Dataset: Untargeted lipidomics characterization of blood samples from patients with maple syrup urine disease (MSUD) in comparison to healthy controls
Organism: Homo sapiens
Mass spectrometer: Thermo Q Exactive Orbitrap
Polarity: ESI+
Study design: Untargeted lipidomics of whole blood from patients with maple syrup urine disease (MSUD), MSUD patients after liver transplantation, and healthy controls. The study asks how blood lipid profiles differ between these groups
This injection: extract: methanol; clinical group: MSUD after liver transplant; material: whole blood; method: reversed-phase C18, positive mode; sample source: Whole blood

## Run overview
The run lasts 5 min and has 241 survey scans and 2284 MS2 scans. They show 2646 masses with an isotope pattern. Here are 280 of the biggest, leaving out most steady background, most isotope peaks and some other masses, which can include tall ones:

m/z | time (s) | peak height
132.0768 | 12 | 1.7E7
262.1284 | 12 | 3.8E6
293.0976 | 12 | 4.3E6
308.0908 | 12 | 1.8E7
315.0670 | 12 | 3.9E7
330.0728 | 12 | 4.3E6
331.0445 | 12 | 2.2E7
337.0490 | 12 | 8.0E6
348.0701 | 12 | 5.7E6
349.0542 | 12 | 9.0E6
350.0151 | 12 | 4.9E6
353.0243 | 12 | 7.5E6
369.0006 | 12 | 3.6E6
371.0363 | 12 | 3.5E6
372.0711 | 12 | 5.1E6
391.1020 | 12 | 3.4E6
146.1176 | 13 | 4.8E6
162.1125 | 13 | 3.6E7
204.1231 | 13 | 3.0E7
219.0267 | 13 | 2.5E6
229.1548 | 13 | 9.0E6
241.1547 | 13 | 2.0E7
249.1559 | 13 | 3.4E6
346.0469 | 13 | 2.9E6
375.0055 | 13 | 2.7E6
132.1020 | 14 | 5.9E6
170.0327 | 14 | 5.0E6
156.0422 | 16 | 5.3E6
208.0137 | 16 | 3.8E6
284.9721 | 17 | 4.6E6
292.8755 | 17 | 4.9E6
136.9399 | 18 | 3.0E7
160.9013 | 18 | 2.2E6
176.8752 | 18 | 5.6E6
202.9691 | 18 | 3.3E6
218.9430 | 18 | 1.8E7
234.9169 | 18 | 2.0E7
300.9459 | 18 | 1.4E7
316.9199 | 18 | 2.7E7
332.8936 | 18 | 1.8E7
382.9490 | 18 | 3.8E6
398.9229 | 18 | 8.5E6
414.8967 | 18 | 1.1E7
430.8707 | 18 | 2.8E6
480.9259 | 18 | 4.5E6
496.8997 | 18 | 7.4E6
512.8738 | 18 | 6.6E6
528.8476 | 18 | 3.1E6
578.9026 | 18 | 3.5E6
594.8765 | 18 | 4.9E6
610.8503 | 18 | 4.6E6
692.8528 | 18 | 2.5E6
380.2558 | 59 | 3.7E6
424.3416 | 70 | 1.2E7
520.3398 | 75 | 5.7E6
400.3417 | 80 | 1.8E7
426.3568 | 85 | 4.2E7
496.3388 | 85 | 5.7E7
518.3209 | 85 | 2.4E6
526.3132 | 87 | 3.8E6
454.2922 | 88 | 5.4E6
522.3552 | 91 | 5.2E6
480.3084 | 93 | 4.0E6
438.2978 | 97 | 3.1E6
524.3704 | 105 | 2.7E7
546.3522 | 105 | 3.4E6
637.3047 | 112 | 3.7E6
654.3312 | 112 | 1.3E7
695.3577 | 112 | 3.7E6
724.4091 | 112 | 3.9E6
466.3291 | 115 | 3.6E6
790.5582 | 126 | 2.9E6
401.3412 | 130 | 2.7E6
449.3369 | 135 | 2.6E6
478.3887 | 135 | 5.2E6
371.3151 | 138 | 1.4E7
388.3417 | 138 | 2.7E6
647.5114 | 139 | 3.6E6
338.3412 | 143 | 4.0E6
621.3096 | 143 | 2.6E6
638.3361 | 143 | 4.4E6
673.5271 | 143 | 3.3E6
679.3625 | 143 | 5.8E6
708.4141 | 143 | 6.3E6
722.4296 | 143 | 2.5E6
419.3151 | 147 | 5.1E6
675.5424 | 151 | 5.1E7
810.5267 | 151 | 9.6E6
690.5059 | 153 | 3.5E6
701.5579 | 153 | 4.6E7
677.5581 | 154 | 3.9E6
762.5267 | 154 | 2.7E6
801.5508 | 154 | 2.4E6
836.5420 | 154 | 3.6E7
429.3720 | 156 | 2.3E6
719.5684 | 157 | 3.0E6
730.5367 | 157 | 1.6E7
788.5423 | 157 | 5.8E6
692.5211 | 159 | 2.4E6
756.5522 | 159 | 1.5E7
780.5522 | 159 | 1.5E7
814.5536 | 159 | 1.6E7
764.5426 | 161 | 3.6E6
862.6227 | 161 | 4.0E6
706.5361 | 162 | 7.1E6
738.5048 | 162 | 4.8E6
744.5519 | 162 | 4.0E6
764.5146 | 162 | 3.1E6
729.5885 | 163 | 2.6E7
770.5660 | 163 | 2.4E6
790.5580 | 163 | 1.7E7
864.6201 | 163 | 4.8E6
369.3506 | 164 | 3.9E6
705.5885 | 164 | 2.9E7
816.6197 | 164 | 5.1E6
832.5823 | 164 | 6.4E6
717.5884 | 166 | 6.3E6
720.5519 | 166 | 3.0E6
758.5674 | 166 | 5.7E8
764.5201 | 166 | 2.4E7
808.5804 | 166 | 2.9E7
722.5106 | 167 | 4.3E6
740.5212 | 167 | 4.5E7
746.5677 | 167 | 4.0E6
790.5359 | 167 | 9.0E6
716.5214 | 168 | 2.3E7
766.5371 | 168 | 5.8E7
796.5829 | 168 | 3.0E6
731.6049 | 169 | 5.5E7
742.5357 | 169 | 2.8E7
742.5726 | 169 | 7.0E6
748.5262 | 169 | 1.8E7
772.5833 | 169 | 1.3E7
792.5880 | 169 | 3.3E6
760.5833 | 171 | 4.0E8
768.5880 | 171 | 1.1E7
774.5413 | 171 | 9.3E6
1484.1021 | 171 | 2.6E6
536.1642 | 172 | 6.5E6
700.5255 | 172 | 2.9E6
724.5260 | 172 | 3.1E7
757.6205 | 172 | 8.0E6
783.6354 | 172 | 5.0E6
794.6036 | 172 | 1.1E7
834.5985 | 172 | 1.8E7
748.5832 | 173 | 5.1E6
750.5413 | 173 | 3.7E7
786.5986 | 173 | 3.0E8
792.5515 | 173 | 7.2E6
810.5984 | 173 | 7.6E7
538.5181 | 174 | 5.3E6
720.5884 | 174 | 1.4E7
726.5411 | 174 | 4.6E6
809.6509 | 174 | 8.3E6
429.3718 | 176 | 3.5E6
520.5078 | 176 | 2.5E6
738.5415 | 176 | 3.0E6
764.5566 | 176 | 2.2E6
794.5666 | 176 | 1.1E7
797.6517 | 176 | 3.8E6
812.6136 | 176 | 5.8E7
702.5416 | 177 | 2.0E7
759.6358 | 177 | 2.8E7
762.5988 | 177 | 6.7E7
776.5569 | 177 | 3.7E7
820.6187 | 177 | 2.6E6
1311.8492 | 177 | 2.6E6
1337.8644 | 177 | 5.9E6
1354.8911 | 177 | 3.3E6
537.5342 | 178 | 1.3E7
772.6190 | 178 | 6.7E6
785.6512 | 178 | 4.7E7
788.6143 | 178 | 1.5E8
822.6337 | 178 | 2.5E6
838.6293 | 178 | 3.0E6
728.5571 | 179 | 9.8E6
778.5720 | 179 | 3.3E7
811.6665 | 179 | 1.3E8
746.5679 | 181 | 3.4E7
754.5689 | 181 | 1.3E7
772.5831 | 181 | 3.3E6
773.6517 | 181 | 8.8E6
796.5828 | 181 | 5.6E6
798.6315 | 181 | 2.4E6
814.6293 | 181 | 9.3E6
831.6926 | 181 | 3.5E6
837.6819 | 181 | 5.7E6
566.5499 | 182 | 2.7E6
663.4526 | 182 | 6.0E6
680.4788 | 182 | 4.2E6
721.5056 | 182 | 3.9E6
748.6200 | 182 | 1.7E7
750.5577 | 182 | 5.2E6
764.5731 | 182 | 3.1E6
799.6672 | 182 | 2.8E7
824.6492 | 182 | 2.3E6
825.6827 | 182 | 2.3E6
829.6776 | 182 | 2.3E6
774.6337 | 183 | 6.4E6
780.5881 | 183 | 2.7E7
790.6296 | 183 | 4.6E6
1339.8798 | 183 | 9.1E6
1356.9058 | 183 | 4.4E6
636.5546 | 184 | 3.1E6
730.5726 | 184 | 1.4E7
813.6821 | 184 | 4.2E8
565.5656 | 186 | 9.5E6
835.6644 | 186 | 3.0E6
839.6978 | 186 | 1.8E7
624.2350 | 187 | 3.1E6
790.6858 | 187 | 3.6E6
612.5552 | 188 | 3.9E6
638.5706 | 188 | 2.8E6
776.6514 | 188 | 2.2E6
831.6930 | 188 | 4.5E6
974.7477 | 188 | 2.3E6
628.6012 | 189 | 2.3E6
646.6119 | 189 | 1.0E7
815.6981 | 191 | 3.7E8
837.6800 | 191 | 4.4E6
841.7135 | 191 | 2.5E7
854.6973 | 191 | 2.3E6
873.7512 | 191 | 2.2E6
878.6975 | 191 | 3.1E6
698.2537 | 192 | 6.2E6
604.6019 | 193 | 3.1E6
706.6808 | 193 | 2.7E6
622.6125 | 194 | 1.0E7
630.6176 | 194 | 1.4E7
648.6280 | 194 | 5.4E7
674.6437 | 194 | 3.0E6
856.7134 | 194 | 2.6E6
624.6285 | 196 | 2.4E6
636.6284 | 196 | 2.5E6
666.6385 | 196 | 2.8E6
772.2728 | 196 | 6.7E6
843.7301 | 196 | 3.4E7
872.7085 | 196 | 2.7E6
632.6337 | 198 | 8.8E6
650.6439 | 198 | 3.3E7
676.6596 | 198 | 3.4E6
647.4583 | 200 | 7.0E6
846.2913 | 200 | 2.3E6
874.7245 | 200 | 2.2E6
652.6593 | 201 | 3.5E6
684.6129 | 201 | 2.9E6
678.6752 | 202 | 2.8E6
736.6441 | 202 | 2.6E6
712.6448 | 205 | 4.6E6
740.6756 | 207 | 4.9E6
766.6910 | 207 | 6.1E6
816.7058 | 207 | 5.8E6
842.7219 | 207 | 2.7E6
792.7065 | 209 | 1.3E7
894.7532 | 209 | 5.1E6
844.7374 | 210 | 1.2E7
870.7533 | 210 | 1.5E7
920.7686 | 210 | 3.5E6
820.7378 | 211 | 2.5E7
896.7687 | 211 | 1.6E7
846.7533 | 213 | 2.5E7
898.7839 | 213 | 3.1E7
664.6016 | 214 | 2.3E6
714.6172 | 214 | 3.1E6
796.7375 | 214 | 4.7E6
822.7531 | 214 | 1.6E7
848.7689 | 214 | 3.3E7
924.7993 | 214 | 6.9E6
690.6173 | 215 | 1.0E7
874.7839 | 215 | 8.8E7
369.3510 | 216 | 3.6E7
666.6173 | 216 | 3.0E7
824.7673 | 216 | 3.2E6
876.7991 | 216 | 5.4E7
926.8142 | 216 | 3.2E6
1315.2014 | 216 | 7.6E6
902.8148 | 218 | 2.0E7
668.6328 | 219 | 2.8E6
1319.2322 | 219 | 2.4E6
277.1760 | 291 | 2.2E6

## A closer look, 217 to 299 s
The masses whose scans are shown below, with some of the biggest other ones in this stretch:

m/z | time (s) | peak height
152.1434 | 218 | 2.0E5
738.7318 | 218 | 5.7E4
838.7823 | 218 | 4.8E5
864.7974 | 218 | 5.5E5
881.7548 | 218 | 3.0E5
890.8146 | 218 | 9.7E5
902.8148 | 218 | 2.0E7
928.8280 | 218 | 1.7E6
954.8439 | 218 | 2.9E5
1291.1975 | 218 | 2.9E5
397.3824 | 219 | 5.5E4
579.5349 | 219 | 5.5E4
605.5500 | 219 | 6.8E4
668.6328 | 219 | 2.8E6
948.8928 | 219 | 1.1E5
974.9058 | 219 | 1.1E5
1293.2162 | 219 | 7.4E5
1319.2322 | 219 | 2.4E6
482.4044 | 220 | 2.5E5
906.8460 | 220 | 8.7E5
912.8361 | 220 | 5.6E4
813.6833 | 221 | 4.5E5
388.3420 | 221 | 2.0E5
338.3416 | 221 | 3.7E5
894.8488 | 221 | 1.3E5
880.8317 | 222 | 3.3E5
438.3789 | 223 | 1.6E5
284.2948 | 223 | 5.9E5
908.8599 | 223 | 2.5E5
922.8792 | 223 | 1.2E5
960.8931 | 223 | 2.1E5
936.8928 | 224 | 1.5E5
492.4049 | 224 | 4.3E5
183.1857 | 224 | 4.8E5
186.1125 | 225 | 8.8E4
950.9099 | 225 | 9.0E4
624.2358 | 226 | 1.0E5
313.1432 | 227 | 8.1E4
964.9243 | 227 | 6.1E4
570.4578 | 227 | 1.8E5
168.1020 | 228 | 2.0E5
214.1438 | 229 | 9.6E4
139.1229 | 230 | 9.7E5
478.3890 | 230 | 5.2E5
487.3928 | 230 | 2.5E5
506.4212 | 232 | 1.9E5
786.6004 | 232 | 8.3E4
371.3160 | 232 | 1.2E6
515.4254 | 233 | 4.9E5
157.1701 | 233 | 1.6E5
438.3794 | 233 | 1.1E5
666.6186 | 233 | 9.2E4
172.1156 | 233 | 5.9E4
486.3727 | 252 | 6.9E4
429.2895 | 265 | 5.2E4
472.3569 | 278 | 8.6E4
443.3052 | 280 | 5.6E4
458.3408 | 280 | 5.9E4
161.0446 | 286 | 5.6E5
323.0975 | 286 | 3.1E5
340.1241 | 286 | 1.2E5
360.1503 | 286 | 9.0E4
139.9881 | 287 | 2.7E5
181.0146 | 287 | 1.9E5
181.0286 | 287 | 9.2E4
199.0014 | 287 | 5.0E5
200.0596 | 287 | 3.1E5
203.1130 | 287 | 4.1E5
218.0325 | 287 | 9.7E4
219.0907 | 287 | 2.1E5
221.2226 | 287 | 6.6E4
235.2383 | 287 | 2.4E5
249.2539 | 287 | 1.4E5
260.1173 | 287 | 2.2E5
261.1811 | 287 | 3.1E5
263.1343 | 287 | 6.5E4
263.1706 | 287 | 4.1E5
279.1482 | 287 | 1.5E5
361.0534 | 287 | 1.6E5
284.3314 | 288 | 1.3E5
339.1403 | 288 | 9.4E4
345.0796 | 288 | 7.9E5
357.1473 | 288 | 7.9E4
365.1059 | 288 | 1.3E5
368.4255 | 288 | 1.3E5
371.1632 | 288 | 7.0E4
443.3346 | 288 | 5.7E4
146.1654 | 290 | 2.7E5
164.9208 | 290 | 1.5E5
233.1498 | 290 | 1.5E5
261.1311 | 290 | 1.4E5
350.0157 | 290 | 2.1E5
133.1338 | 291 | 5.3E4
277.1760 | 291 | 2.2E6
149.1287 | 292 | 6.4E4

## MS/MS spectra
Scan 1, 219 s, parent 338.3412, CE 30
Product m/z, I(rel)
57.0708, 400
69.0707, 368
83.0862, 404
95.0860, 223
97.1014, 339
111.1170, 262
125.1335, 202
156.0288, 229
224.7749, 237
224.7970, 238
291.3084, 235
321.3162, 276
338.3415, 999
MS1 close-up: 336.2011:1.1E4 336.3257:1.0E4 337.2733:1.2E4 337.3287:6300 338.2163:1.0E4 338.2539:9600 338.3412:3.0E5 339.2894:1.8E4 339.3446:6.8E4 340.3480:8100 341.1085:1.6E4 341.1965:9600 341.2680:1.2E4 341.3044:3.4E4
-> Ion formula C22H44NO+; adduct and structure open.
Peak assignments:
- m/z 338.3415 C22H44NO+ (precursor)
- m/z 321.3162 C22H41O+
- m/z 125.1335 C9H17+
- m/z 111.1170 C8H15+
- m/z 97.1014 C7H13+
- m/z 95.0860 C7H11+
- m/z 83.0862 C6H11+
- m/z 69.0707 C5H9+
- m/z 57.0708 C4H9+

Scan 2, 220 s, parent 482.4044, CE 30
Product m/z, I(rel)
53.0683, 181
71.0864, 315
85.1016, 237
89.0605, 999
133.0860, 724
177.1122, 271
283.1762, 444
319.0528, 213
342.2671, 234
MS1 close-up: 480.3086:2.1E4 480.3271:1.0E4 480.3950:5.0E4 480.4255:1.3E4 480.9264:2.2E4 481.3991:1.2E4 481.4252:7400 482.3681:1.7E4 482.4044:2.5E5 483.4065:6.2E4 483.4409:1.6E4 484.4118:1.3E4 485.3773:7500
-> Ion C25H56NO7+, likely [M+NH4]+ of C25H52O7; structure open. Likely class: Organooxygen compounds.
Peak assignments:
- m/z 283.1762 C12H27O7+
- m/z 85.1016 C6H13+
- m/z 71.0864 C5H11+
Chance of each structure for C25H52O7 [M+NH4]+:
- CCCCCCCCCCCCCOCCOCCOCCOCCOCCOCCO: 0.28
- CCCCCCCCCCCC(C)OCCOCCOCCOCCOCCOCCO (in silico): 0.06
- none of these: 0.66

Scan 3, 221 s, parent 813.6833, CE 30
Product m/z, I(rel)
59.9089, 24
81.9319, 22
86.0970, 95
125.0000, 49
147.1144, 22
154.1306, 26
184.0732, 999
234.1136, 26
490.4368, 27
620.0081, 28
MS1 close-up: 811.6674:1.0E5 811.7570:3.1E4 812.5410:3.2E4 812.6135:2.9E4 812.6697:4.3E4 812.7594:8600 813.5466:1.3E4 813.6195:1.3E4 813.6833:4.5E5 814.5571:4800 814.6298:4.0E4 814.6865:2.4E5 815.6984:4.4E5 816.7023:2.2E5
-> Fragments are those of a sphingomyelin. Mass fits SM 42:2;O2, C47H93N2O6P, as [M+H]+.
Peak assignments:
- m/z 184.0732 C5H15NO4P+
- m/z 125.0000 C2H6O4P+
- m/z 86.0970 C5H12N+

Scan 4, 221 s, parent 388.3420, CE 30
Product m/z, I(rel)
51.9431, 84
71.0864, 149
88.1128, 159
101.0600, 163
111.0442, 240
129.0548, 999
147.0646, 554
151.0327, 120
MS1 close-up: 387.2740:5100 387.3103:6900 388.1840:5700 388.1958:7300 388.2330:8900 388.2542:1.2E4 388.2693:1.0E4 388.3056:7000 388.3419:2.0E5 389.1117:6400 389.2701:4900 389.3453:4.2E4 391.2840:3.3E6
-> [M+NH4]+ of C22H42O4: Di(2-ethylhexyl) adipate, CCCCC(CC)COC(=O)CCCCC(=O)OCC(CC)CCCC.
Peak assignments:
- m/z 129.0548 C6H9O3+
- m/z 111.0442 C6H7O2+
- m/z 101.0600 C5H9O2+
- m/z 71.0864 C5H11+
Chance of each structure for C22H42O4 [M+NH4]+:
- Di(2-ethylhexyl) adipate, CCCCC(CC)COC(=O)CCCCC(=O)OCC(CC)CCCC: 0.91
- none of these: 0.09

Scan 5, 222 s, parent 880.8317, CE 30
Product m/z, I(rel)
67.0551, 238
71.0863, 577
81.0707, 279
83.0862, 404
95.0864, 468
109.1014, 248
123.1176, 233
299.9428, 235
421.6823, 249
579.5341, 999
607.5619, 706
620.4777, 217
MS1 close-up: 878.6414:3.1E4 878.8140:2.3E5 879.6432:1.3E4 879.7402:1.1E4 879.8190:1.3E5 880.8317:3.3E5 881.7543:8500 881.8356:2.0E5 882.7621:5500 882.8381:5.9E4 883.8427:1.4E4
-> Ion formula C55H110NO6+; adduct and structure open. Likely class: Glycerolipids.
Peak assignments:
- m/z 123.1176 C9H15+
- m/z 109.1014 C8H13+
- m/z 95.0864 C7H11+
- m/z 83.0862 C6H11+
- m/z 81.0707 C6H9+
- m/z 71.0863 C5H11+
- m/z 67.0551 C5H7+

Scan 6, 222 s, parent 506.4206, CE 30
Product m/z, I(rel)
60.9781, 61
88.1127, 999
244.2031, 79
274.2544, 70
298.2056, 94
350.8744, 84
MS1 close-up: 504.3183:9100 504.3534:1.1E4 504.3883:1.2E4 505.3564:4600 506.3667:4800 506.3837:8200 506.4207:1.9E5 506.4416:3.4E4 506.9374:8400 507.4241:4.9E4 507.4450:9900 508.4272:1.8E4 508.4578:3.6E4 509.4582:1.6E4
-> Unknown.

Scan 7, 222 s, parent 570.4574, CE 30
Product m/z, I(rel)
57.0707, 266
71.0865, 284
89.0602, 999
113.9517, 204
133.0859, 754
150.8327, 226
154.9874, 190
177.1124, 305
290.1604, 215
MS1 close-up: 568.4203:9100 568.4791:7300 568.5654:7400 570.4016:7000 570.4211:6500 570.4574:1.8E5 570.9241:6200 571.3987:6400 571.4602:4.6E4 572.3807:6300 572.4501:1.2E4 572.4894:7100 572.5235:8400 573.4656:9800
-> Ion formula C29H64NO9+; adduct and structure open. Likely class: Organooxygen compounds.
Peak assignments:
- m/z 290.1604 C13H24NO6+
- m/z 177.1124 C8H17O4+
- m/z 133.0859 C6H13O3+
- m/z 89.0602 C4H9O2+
- m/z 71.0865 C5H11+
- m/z 57.0707 C4H9+

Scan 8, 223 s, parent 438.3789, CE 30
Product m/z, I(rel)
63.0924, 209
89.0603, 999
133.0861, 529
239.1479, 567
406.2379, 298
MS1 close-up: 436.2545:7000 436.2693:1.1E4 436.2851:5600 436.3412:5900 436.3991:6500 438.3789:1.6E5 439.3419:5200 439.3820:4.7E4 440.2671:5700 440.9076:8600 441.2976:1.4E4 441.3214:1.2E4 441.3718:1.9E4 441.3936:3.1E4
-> Ion C23H52NO6+, likely [M+NH4]+ of C23H48O6; structure open. Likely class: Organooxygen compounds. A better scan would help confirm this.

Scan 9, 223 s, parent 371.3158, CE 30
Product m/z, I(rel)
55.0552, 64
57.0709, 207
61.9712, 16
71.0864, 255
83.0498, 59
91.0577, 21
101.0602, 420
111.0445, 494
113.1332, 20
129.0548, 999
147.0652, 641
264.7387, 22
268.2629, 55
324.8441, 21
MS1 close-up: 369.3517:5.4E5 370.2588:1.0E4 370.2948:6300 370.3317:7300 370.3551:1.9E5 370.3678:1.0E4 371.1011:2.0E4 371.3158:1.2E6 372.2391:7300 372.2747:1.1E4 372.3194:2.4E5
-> [M+H]+ of Di(2-ethylhexyl) adipate (C22H42O4); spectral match. CCCCC(CC)COC(=O)CCCCC(=O)OCC(CC)CCCC. Compound class: Lipids and lipid-like molecules / Fatty Acyls.
Peak assignments:
- m/z 147.0652 C6H11O4+
- m/z 129.0548 C6H9O3+
- m/z 111.0445 C6H7O2+
- m/z 101.0602 C5H9O2+
- m/z 83.0498 C5H7O+
- m/z 71.0864 C5H11+
- m/z 57.0709 C4H9+ (*CCCC)
- m/z 55.0552 C4H7+

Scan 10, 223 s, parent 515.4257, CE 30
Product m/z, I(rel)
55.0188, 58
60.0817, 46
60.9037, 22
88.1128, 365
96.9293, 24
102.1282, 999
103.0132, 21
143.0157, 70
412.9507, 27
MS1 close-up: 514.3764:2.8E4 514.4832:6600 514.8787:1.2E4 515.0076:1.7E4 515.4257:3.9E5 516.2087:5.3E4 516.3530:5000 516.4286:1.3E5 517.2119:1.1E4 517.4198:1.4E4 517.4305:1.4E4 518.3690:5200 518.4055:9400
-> Unassigned.

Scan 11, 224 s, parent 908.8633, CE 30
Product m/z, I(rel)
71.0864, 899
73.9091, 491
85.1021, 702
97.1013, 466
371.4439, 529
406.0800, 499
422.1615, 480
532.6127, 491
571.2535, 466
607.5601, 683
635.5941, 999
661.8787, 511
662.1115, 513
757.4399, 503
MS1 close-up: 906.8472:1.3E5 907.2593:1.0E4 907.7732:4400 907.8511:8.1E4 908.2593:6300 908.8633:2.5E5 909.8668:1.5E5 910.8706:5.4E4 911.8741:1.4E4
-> Ion formula C57H114NO6+; adduct and structure open.

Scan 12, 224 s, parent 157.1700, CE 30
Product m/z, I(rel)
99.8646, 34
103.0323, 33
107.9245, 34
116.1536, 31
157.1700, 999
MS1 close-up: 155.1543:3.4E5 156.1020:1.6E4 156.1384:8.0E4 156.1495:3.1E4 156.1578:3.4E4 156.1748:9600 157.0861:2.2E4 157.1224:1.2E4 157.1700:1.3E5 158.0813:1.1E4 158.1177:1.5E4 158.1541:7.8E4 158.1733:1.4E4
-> Ion formula probably C9H21N2+. A better scan would help confirm this.

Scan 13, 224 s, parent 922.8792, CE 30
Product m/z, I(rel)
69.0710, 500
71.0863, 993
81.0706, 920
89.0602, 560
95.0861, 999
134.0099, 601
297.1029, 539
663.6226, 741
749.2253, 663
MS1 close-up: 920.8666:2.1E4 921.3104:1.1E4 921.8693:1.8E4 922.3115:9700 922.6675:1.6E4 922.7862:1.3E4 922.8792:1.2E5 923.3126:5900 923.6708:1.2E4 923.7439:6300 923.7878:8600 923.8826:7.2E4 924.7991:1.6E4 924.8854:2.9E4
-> Ion formula C58H116NO6+; adduct and structure open. Likely class: Glycerolipids.
Peak assignments:
- m/z 95.0861 C7H11+
- m/z 81.0706 C6H9+
- m/z 71.0863 C5H11+
- m/z 69.0710 C5H9+

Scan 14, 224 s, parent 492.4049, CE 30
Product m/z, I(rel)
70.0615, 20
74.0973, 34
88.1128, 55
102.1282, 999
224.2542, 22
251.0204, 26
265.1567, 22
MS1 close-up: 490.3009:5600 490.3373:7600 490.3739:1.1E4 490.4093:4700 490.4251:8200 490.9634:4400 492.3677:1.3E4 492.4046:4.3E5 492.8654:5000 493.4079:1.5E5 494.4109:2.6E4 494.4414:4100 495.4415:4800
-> Ion formula probably C30H54NO4+. A better scan would help confirm this.
Peak assignments:
- m/z 102.1282 C6H16N+
- m/z 88.1128 C5H14N+

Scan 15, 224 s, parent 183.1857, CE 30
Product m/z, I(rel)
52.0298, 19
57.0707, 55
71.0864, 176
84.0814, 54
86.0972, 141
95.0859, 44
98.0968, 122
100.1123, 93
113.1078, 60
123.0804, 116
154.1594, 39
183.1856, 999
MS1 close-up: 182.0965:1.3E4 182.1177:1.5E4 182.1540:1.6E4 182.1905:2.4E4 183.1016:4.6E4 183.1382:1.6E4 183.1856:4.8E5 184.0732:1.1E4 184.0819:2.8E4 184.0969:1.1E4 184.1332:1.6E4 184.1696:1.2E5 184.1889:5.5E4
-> Ion formula C11H23N2+; adduct and structure open.
Peak assignments:
- m/z 183.1856 C11H23N2+ (precursor)
- m/z 154.1594 C10H20N+
- m/z 113.1078 C6H13N2+
- m/z 100.1123 C6H14N+
- m/z 98.0968 C6H12N+
- m/z 95.0859 C7H11+
- m/z 86.0972 C5H12N+
- m/z 84.0814 C5H10N+
- m/z 71.0864 C5H11+
- m/z 57.0707 C4H9+
Chance of each structure for C11H22N2 [M+H]+:
- N,N'-dipentylmethanediimine, CCCCCN=C=NCCCCC: 0.10
- none of these: 0.90

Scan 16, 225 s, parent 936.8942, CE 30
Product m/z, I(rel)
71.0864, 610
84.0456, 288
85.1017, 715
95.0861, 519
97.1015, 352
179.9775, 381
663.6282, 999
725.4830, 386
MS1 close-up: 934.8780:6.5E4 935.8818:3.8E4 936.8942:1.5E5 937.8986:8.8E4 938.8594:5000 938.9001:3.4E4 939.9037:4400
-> Ion formula C59H118NO6+; adduct and structure open.
Peak assignments:
- m/z 663.6282 C43H83O4+
- m/z 97.1015 C7H13+
- m/z 95.0861 C7H11+
- m/z 85.1017 C6H13+
- m/z 71.0864 C5H11+

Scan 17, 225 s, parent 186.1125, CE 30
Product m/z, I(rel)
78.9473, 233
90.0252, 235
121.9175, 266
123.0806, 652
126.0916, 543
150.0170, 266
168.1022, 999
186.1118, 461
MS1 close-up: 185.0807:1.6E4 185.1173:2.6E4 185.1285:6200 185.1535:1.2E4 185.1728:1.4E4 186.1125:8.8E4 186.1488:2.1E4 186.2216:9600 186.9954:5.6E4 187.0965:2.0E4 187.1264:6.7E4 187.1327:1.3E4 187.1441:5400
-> Ion formula C9H16NO3+; adduct and structure open.
Peak assignments:
- m/z 186.1118 C9H16NO3+ (precursor)
- m/z 168.1022 C9H14NO2+
- m/z 126.0916 C7H12NO+
- m/z 123.0806 C8H11O+

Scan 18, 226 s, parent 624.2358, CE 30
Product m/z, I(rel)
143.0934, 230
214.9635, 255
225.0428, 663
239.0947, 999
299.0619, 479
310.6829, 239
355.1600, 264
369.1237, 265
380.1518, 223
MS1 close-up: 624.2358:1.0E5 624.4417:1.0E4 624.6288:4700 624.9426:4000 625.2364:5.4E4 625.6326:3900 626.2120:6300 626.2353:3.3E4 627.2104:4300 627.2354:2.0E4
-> Likely siloxane background ion. A better scan would help confirm this.

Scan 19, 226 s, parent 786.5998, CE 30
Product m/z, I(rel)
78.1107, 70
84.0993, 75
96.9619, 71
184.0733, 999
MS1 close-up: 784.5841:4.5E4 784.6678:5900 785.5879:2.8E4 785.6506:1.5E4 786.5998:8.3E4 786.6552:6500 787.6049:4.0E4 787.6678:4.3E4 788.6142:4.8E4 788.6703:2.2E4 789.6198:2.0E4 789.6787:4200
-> Ion formula C44H85NO8P+; adduct and structure open. Likely class: Glycerophospholipids.
Peak assignments:
- m/z 184.0733 C5H15NO4P+

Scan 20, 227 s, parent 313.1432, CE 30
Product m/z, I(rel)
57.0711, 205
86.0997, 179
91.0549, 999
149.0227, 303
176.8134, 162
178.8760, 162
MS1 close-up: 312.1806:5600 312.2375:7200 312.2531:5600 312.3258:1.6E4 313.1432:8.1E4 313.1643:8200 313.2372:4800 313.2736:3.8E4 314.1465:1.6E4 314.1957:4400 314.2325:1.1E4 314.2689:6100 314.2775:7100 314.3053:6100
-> [M+H]+ of C19H20O4; probably Benzyl butyl phthalate, CCCCOC(=O)c1ccccc1C(=O)OCc1ccccc1 or a near isomer. Likely class: Benzene and substituted derivatives. A better scan would help confirm this.
Peak assignments:
- m/z 91.0549 C7H7+
- m/z 57.0711 C4H9+

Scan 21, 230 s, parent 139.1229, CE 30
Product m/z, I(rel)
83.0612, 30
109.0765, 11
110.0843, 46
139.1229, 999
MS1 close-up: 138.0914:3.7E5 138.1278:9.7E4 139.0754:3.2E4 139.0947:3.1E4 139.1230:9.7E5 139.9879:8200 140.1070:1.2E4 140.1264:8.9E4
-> Ion C8H15N2+, likely [M+H]+ of C8H14N2; structure open.
Peak assignments:
- m/z 139.1229 C8H15N2+ (precursor)
- m/z 109.0765 C6H9N2+
- m/z 83.0612 C4H7N2+

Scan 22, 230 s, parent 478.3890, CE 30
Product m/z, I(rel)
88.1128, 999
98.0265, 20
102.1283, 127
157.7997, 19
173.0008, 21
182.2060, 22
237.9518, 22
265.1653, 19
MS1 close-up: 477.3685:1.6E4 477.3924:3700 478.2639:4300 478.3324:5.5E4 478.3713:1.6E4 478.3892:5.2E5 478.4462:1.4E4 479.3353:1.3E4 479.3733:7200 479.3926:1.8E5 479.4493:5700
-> Ion formula probably C29H52NO4+.
Peak assignments:
- m/z 102.1283 C6H16N+
- m/z 88.1128 C5H14N+

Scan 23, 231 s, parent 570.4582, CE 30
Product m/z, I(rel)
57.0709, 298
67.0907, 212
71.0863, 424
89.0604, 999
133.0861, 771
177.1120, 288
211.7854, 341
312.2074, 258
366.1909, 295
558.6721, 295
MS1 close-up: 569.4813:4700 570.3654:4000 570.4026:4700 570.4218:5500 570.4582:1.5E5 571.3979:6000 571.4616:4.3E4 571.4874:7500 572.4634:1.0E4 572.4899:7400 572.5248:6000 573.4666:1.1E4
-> Ion C29H64NO9+, likely [M+NH4]+ of C29H60O9; structure open. A better scan would help confirm this.
Peak assignments:
- m/z 133.0861 C6H13O3+
- m/z 89.0604 C4H9O2+
- m/z 71.0863 C5H11+
- m/z 57.0709 C4H9+
Chance of each structure for C29H60O9 [M+NH4]+:
- CCCCCCCCCCCCCOCCOCCOCCOCCOCCOCCOCCOCCO: 0.19
- CCCCCCCCCCCCOCC(C)OCCOCCOCCOCCOCCOCCOCCO: 0.03
- CC(C)CCCCCCCCCCOCCOCCOCCOCCOCCOCCOCCOCCO: 0.03
- none of these: 0.75

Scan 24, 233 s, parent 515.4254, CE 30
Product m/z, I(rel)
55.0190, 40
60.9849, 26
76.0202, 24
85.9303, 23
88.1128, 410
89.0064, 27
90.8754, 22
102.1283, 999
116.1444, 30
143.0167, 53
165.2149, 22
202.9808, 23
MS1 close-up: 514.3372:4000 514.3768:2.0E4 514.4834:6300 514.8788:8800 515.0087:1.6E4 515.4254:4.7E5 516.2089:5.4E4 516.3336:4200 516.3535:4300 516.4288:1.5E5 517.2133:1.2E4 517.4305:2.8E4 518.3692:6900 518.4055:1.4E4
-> Formula candidates: C29H59N2O3S+ 0.13.

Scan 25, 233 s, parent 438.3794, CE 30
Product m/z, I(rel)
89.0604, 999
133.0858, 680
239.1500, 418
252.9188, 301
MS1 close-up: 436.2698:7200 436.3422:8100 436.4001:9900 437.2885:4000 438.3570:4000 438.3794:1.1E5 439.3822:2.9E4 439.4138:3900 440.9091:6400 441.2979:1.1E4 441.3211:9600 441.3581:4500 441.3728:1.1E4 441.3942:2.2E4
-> Ion C23H52NO6+, likely [M+NH4]+ of C23H48O6; structure open. Likely class: Organooxygen compounds. A better scan would help confirm this.
Peak assignments:
- m/z 239.1500 C10H23O6+
Chance of each structure for C23H48O6 [M+NH4]+:
- 2-[2-[2-[2-(2-tridecoxyethoxy)ethoxy]ethoxy]ethoxy]ethanol, CCCCCCCCCCCCCOCCOCCOCCOCCOCCO: 0.15
- CCCCCCCCCCCC(C)OCCOCCOCCOCCOCCO (in silico): 0.11
- none of these: 0.74

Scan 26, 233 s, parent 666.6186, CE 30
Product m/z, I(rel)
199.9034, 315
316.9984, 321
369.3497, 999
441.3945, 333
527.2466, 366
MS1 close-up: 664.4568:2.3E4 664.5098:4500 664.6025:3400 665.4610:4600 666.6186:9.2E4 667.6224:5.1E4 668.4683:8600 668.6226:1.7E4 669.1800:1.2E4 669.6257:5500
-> Ion formula probably C45H80NO2+.

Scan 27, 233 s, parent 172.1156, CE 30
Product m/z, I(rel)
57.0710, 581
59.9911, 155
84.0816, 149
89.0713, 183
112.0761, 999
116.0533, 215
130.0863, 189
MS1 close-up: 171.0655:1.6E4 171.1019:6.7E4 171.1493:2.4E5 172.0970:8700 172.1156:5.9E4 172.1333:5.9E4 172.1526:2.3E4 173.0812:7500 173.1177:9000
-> Ion formula probably C9H18NS+. This spectrum alone may not be enough to confirm it. The spectrum may be mixed.

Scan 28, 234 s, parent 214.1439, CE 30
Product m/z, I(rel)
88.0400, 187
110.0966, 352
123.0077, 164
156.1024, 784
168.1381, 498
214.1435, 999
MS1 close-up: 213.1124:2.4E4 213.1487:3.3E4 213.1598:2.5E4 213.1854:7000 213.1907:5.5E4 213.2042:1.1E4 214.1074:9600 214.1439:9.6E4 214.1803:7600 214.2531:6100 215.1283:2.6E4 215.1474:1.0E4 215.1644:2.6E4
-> Ion C11H20NO3+, likely [M+H]+ of C11H19NO3; structure open. Likely class: Carboxylic acids and derivatives.
Peak assignments:
- m/z 214.1435 C11H20NO3+ (precursor)
- m/z 156.1024 C8H14NO2+
- m/z 110.0966 C7H12N+
- m/z 88.0400 C3H6NO2+
Chance of each structure for C11H19NO3 [M+H]+:
- CC(=O)CC(C)NC1(C(=O)O)CCCC1 (in silico): 0.20
- none of these: 0.80

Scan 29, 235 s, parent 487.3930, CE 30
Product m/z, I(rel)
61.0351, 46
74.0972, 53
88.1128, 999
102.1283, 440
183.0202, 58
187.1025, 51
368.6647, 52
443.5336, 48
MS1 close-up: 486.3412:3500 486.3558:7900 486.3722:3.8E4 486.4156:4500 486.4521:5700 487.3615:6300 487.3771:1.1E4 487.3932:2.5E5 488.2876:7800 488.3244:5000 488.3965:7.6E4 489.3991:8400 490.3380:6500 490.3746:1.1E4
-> Formula candidates: C27H55N2O3S+ 0.19.

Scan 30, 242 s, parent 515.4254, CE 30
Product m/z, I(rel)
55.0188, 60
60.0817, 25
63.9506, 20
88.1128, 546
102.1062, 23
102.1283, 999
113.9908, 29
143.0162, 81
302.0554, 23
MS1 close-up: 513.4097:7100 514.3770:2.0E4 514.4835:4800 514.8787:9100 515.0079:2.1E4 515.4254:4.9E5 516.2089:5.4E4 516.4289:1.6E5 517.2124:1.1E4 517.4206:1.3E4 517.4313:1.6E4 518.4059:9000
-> No annotation.

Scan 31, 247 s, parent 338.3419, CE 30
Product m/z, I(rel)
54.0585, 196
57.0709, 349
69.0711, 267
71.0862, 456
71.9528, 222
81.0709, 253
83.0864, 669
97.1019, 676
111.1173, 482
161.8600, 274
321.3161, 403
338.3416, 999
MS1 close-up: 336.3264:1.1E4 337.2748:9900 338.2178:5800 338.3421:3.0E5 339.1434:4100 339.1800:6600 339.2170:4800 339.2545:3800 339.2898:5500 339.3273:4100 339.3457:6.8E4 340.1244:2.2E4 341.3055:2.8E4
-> Ion formula C22H44NO+; adduct and structure open. Likely class: Fatty Acyls.
Peak assignments:
- m/z 338.3416 C22H44NO+ (precursor)
- m/z 321.3161 C22H41O+
- m/z 111.1173 C8H15+
- m/z 97.1019 C7H13+
- m/z 83.0864 C6H11+
- m/z 81.0709 C6H9+
- m/z 71.0862 C5H11+
- m/z 69.0711 C5H9+
- m/z 57.0709 C4H9+

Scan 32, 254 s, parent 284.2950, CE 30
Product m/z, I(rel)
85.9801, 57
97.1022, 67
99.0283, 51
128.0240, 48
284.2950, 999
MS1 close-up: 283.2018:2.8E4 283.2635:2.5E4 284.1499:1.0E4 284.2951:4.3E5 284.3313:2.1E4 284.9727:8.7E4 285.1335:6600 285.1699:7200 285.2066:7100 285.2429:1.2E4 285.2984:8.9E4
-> Ion formula C18H38NO+; adduct and structure open.

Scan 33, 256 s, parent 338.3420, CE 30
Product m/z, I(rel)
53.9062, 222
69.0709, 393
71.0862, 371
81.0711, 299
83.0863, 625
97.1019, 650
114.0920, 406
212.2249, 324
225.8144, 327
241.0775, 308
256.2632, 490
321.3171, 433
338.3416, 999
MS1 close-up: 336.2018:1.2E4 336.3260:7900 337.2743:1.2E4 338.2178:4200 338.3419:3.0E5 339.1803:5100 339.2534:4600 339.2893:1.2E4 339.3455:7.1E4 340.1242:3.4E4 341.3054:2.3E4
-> Ion formula C22H44NO+; adduct and structure open.
Peak assignments:
- m/z 338.3416 C22H44NO+ (precursor)
- m/z 321.3171 C22H41O+
- m/z 114.0920 C6H12NO+
- m/z 97.1019 C7H13+
- m/z 83.0863 C6H11+
- m/z 81.0711 C6H9+
- m/z 71.0862 C5H11+
- m/z 69.0709 C5H9+

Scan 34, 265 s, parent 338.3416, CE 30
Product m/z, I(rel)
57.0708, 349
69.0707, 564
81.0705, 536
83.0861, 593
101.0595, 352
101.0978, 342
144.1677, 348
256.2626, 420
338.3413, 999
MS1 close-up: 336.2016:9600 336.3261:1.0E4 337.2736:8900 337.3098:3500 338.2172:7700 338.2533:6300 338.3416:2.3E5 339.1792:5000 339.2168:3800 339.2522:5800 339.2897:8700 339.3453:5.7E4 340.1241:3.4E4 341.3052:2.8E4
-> Ion formula C22H44NO+; adduct and structure open.
Peak assignments:
- m/z 338.3413 C22H44NO+ (precursor)
- m/z 83.0861 C6H11+
- m/z 81.0705 C6H9+
- m/z 69.0707 C5H9+
- m/z 57.0708 C4H9+

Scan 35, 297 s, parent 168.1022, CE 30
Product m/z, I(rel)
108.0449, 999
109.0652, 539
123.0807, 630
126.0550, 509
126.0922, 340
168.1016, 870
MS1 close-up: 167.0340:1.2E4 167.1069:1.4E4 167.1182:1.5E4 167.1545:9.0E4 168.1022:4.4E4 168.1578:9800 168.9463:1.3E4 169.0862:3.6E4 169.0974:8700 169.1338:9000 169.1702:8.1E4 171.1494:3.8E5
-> Ion C9H14NO2+, likely [M+H]+ of C9H13NO2; structure open.
Peak assignments:
- m/z 168.1016 C9H14NO2+ (precursor)
- m/z 126.0922 C7H12NO+
- m/z 126.0550 C6H8NO2+
- m/z 123.0807 C8H11O+
- m/z 109.0652 C7H9O+
- m/z 108.0449 C6H6NO+
Chance of each structure for C9H13NO2 [M+H]+:
- Azaspirodecanedione, O=C1CC2(CCCC2)CC(=O)N1: 0.16
- none of these: 0.84

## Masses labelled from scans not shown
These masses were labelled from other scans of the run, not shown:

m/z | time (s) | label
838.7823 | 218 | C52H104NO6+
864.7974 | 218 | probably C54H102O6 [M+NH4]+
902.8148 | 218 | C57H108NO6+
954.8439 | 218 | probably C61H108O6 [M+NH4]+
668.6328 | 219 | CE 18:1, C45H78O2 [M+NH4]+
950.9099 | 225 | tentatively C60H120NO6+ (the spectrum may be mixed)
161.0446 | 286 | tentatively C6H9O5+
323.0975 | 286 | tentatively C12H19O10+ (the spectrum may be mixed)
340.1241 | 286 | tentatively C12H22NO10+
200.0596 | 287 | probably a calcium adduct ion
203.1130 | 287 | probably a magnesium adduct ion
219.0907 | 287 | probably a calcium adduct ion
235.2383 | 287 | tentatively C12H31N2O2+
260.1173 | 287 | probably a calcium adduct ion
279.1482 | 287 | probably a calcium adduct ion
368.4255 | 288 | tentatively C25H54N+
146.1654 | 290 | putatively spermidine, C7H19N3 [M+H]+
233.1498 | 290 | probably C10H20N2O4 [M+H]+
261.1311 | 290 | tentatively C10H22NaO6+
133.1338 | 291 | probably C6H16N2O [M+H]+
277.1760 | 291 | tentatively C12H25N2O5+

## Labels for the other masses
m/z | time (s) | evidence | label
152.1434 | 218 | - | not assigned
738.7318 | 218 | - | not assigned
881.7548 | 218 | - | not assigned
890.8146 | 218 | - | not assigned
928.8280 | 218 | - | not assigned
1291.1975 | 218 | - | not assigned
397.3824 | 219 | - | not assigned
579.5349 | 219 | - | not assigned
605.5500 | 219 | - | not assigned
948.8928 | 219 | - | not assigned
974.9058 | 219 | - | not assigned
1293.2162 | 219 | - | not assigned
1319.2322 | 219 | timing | probably [2M+NH4]+ of the molecule that gives 668.6328 (CE 18:1)
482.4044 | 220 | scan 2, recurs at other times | probably C25H52O7 [M+NH4]+ (perhaps background, or a peak's tail)
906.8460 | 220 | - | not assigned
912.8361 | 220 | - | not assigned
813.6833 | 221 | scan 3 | SM 42:2;O2, C47H93N2O6P [M+H]+
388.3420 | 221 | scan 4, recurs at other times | Di(2-ethylhexyl) adipate, C22H42O4 [M+NH4]+, usually a lab contaminant (perhaps background, or a peak's tail)
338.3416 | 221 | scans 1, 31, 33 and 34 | C22H44NO+
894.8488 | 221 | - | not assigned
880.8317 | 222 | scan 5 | C55H110NO6+
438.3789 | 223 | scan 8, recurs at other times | probably C23H48O6 [M+NH4]+ (perhaps background, or a peak's tail)
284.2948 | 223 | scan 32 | probably C18H38NO+
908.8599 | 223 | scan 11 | probably C57H114NO6+
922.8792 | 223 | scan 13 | C58H116NO6+
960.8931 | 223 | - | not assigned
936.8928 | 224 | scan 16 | C59H118NO6+
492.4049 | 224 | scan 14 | tentatively C30H54NO4+
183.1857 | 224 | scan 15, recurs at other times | C11H23N2+ (perhaps background, or a peak's tail)
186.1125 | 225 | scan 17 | C9H16NO3+
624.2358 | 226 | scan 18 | probably a siloxane background ion
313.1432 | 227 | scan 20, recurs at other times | likely Benzyl butyl phthalate or an isomer, C19H20O4 [M+H]+, usually a lab contaminant (perhaps background, or a peak's tail)
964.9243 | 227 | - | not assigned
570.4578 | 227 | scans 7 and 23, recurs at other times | probably C29H60O9 [M+NH4]+ (perhaps background, or a peak's tail)
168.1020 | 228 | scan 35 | probably C9H13NO2 [M+H]+
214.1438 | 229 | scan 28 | probably C11H19NO3 [M+H]+
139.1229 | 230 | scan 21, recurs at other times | probably C8H14N2 [M+H]+ (perhaps background, or a peak's tail)
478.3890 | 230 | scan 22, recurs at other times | tentatively C29H52NO4+ (perhaps background, or a peak's tail)
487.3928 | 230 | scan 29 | not assigned
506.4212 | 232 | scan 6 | not assigned
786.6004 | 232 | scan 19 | C44H85NO8P+
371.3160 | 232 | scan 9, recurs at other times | putatively Di(2-ethylhexyl) adipate, C22H42O4 [M+H]+, usually a lab contaminant (perhaps background, or a peak's tail)
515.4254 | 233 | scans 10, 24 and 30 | not assigned
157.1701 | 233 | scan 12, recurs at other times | tentatively C9H21N2+ (perhaps background, or a peak's tail)
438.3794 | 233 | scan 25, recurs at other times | probably C23H48O6 [M+NH4]+ (perhaps background, or a peak's tail)
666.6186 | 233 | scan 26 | tentatively C45H80NO2+
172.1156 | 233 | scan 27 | tentatively C9H18NS+ (the spectrum may be mixed)
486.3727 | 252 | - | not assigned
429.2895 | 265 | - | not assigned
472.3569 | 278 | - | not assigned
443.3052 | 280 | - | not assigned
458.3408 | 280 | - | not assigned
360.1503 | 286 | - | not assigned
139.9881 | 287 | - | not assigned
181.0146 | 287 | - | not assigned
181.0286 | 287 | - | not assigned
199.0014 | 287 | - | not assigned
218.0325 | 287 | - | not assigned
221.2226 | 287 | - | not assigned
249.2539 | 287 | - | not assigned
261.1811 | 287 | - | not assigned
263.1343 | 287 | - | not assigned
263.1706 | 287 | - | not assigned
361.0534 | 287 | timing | probably [M+K]+ of the molecule that gives 323.0975 (tentatively C12H18O10)
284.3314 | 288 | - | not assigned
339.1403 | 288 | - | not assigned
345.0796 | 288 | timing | probably [M+Na]+ of the molecule that gives 323.0975 (tentatively C12H18O10)
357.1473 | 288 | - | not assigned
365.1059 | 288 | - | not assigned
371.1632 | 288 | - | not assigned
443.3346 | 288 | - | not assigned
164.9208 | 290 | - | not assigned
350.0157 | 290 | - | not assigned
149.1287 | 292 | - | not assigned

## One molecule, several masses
- At 219 s, 2 masses probably come from one molecule, CE 18:1 (C45H78O2): 668.6328 [M+NH4]+ and 1319.2322 [2M+NH4]+.
- At 286 s, 3 masses probably come from one molecule, C12H18O10: 323.0975 [M+H]+, 345.0796 [M+Na]+ and 361.0534 [M+K]+.